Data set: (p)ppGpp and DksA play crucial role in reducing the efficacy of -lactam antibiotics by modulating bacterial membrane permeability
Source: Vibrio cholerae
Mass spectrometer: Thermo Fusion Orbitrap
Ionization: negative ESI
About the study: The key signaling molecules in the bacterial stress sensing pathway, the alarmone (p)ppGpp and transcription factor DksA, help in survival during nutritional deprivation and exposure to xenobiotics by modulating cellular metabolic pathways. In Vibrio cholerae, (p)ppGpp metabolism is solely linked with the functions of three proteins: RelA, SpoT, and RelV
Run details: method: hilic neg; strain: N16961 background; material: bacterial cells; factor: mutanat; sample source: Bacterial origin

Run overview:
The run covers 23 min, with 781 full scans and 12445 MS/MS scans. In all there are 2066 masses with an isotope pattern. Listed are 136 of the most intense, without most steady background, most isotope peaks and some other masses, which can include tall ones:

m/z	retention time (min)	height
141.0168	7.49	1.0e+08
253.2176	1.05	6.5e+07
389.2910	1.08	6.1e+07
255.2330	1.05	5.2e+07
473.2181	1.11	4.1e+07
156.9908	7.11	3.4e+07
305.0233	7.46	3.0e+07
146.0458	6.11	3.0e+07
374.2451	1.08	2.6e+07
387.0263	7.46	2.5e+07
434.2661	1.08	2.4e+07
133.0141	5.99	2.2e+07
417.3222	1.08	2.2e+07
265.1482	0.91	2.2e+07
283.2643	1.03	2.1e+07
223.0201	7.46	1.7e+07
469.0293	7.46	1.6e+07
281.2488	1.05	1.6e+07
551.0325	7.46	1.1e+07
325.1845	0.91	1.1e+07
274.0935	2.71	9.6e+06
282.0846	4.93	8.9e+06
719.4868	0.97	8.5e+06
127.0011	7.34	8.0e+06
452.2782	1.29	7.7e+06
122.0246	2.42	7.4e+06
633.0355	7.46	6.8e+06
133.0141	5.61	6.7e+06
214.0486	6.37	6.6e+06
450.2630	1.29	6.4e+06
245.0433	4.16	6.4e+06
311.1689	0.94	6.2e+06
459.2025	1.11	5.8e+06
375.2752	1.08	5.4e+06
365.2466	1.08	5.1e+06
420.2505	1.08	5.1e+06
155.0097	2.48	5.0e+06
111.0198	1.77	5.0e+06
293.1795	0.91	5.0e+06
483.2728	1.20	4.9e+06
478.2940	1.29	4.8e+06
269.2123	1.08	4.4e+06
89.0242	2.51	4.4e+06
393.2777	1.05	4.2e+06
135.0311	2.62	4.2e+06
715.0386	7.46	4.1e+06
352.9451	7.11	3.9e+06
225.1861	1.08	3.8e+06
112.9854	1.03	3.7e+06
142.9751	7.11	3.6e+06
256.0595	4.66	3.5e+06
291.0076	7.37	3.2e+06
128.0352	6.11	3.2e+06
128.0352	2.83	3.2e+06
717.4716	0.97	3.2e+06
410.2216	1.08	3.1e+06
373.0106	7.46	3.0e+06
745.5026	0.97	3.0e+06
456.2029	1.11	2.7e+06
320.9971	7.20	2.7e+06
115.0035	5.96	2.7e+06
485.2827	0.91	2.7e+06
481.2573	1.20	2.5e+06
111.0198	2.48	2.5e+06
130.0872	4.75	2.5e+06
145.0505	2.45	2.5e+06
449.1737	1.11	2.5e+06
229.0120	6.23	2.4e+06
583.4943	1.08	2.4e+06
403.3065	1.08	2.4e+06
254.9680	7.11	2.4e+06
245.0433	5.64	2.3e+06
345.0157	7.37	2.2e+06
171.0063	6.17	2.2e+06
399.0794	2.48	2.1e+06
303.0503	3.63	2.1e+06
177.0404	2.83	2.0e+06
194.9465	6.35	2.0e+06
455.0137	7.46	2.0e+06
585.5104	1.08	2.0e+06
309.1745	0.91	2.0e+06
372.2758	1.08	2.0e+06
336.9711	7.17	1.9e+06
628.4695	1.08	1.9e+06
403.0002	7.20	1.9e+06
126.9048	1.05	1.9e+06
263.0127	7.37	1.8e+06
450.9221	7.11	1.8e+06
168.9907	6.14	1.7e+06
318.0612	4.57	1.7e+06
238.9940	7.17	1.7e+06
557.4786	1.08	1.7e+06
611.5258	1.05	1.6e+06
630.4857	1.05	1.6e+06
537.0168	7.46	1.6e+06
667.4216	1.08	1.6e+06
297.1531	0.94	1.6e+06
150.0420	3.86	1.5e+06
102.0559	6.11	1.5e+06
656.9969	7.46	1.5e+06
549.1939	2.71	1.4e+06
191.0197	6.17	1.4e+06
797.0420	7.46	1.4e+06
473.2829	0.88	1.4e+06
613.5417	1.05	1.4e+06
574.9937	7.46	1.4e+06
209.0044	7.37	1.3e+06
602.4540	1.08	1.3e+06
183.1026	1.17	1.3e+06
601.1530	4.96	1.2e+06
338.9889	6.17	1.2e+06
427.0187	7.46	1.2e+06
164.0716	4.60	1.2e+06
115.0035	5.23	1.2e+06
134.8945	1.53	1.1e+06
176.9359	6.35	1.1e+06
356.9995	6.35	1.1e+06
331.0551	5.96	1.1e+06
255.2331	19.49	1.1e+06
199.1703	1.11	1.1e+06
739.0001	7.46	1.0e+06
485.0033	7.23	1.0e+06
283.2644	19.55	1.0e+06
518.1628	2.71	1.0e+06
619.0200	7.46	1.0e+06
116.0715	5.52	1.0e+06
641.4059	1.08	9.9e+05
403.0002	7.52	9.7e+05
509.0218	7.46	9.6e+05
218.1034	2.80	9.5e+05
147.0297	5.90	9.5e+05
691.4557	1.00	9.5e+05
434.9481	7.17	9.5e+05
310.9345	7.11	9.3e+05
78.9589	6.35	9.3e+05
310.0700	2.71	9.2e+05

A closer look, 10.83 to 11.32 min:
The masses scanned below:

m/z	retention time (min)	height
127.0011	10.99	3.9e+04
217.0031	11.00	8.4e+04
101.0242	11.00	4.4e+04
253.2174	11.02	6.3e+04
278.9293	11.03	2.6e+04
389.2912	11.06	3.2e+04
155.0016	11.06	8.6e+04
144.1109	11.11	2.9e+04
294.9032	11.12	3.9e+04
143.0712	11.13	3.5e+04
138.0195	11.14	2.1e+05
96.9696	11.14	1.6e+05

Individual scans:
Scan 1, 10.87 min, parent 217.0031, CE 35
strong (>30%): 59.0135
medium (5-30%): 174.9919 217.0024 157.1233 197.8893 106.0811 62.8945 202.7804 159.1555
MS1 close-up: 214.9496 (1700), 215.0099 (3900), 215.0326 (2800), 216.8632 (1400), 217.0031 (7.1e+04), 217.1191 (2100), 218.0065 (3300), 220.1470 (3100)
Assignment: Precursor loses C2H2O to 174.9919. Formula candidates: C4H11O6P2-, score 0.35. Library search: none.

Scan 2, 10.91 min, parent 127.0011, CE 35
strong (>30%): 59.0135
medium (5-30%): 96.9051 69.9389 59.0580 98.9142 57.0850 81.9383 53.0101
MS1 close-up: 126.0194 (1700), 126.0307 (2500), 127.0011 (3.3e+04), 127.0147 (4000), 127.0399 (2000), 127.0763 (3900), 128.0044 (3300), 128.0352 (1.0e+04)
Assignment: Ion formula probably C3H4NaO4-. This ion alone may not settle the call. Some main peaks are unassigned, so the spectrum may be mixed.

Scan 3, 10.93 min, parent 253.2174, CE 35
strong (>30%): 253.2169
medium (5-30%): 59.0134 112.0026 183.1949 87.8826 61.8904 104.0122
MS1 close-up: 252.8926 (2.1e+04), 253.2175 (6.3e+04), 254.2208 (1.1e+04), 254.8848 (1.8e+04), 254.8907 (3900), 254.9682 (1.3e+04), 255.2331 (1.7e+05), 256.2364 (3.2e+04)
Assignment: Ion formula C16H29O2-; adduct and structure open.

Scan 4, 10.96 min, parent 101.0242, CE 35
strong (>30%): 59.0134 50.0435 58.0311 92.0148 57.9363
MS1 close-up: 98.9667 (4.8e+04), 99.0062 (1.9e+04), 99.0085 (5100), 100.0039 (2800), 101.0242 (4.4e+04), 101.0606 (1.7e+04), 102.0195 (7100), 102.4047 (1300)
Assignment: Ion formula C4H5O3-; adduct and structure open. A better scan would help confirm this. Some main peaks are unassigned, so the spectrum may be mixed.

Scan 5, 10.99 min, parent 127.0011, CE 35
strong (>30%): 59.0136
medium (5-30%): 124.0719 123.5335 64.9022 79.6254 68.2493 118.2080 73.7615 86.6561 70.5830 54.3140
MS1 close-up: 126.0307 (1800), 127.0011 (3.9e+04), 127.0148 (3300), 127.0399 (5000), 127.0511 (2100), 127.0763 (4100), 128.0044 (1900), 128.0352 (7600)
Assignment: Ion formula probably C3H4NaO4-. This ion alone may not settle the call. Some main peaks are unassigned, so the spectrum may be mixed.

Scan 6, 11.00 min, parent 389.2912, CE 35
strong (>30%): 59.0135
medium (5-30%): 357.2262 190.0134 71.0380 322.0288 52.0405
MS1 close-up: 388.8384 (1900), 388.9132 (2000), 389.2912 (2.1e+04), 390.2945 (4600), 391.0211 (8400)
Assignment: Ion formula probably C21H41O6-. Estimated probability 0.85.
Fragment ions:
59.0135 C2H3O2-

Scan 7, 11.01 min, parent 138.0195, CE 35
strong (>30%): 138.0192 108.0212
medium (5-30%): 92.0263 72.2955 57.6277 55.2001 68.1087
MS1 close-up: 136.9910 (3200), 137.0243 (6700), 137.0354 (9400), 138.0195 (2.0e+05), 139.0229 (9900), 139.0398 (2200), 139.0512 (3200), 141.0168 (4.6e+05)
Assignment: Tentatively 4-Nitrophenol, O=[N+]([O-])c1ccc(O)cc1 (C6H5NO3, [M-H]-).

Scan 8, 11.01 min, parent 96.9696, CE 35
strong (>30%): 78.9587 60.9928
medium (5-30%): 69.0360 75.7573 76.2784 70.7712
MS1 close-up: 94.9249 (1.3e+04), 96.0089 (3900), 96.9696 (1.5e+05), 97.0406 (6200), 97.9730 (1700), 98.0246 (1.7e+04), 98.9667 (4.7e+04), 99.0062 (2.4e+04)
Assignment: Ion CH2ClO3-, likely [M-H]- of CH3ClO3; structure open. A better scan would help confirm this. Estimated probability 0.75.
Fragment ions:
78.9587 CClO2- (loss of H2O)
60.9928 CHO3- (loss of HCl)
Chance of each structure:
chloromethanetriol, OC(O)(O)Cl as [M-H]-, p=0.22
Carbonic acid, O=C(O)O as [M+Cl]-, p=0.06
none of these, p=0.72

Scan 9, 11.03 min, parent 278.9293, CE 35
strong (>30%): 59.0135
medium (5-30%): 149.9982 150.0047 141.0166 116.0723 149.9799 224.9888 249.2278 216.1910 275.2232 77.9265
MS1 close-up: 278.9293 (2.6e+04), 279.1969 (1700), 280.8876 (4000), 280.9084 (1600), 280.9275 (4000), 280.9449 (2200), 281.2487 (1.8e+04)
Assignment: Reads as salt cluster ion (C4H6O8ClNaK-). Estimated probability 0.97.

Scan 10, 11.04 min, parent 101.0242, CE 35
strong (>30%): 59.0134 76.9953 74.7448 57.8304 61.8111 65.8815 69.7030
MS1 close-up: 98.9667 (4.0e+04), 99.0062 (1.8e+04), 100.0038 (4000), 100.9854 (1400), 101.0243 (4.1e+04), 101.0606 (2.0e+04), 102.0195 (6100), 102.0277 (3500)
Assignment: Ion formula C4H5O3-; adduct and structure open. A better scan would help confirm this. Some main peaks are unassigned, so the spectrum may be mixed.

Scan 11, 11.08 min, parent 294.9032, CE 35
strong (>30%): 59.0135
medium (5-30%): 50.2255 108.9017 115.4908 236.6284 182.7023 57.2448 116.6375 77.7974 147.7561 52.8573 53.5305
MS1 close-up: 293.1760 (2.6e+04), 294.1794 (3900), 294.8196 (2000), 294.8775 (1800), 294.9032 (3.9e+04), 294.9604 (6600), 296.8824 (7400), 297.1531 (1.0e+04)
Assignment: Reads as salt cluster ion (C4H6O8ClK2-). A better scan would help confirm this. Estimated probability 0.95.

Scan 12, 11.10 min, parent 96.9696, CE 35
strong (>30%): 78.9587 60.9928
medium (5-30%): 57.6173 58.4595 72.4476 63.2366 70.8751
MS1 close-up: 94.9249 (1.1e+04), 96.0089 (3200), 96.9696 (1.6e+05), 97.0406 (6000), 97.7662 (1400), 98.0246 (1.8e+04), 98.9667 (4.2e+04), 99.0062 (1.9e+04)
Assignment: Ion CH2ClO3-, likely [M-H]- of CH3ClO3; structure open. A better scan would help confirm this. Estimated probability 0.75.
Fragment ions:
78.9587 CClO2- (loss of H2O)
60.9928 CHO3- (loss of HCl)
Chance of each structure:
chloromethanetriol, OC(O)(O)Cl as [M-H]-, p=0.22
Carbonic acid, O=C(O)O as [M+Cl]-, p=0.06
none of these, p=0.72

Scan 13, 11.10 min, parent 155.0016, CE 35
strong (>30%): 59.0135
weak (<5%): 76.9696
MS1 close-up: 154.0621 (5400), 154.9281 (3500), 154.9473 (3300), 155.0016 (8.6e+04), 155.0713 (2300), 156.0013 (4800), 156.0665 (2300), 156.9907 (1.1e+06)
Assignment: Ion formula probably C3H7O5S-. The call may need more than this one scan. Estimated probability 0.79.
Fragment ions:
59.0135 C2H3O2- (loss of CH4O3S)
Chance of each structure for C3H8O5S [M-H]-:
LLQ, O=S(=O)(O)CC(O)CO, p=0.45
2,2-dihydroxypropane-1-sulfonic acid, CC(O)(O)CS(=O)(=O)O, p=0.03
none of these, p=0.52

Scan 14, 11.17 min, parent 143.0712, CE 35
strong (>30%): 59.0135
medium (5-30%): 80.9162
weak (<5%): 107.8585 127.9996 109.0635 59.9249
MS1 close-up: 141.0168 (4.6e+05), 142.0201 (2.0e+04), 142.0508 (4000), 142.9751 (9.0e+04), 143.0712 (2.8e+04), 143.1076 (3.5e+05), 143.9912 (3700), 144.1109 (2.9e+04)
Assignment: Ion C7H11O3-, likely [M-H]- of C7H12O3; structure open. Estimated probability 0.76. The spectrum may be mixed.
Fragment ions:
59.0135 C2H3O2- (loss of C5H8O)

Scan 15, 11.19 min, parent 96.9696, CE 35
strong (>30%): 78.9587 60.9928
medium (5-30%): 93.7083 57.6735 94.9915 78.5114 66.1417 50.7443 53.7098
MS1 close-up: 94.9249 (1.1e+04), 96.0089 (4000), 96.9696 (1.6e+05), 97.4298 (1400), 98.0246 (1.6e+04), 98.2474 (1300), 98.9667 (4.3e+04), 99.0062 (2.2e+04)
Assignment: Ion formula probably CH2ClO3-. A better scan would help confirm this. Estimated probability 0.86.
Fragment ions:
78.9587 CClO2- (loss of H2O)
60.9928 CHO3- (loss of HCl)
Chance of each structure:
chloromethanetriol, OC(O)(O)Cl as [M-H]-, p=0.21
Carbonic acid, O=C(O)O as [M+Cl]-, p=0.04
none of these, p=0.75

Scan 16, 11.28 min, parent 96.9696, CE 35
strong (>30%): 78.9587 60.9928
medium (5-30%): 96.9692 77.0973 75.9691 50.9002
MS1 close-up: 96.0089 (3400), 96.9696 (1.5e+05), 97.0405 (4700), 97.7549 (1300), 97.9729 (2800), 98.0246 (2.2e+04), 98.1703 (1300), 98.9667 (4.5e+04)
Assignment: Ion formula probably CH2ClO3-. A better scan would help confirm this. Estimated probability 0.86.
Fragment ions:
96.9692 precursor
78.9587 CClO2- (loss of H2O)
60.9928 CHO3- (loss of HCl)
Chance of each structure:
chloromethanetriol, OC(O)(O)Cl as [M-H]-, p=0.21
Carbonic acid, O=C(O)O as [M+Cl]-, p=0.04
none of these, p=0.75

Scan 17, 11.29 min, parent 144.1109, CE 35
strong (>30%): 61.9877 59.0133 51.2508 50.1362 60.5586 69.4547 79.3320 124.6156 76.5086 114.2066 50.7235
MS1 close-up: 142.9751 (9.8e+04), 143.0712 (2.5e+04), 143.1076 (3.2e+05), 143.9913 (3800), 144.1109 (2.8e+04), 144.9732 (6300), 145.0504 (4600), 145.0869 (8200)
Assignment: Ion formula probably C8H15O2-. The selected precursor is its M+1 isotope peak.

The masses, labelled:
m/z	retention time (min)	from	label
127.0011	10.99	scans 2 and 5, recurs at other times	tentatively C3H4NaO4- (the spectrum may be mixed) (perhaps background, or a peak's tail)
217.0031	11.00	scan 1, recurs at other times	unknown (perhaps background, or a peak's tail)
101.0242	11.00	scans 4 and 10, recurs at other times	probably C4H5O3- (the spectrum may be mixed) (perhaps background, or a peak's tail)
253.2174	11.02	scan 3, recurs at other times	probably C16H29O2- (perhaps background, or a peak's tail)
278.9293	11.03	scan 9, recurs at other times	probably a salt cluster ion (perhaps background, or a peak's tail)
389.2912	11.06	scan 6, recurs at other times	tentatively C21H41O6- (perhaps background, or a peak's tail)
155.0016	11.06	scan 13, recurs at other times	tentatively C3H7O5S- (perhaps background, or a peak's tail)
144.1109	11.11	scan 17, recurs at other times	perhaps an isotope peak of C8H15O2- (perhaps background, or a peak's tail)
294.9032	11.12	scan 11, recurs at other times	probably a salt cluster ion (perhaps background, or a peak's tail)
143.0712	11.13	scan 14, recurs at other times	probably C7H12O3 [M-H]- (the spectrum may be mixed) (perhaps background, or a peak's tail)
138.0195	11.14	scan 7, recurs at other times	tentatively 4-Nitrophenol, C6H5NO3 [M-H]-, usually a lab contaminant (perhaps background, or a peak's tail)
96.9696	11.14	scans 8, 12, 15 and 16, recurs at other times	probably CH3ClO3 [M-H]- (perhaps background, or a peak's tail)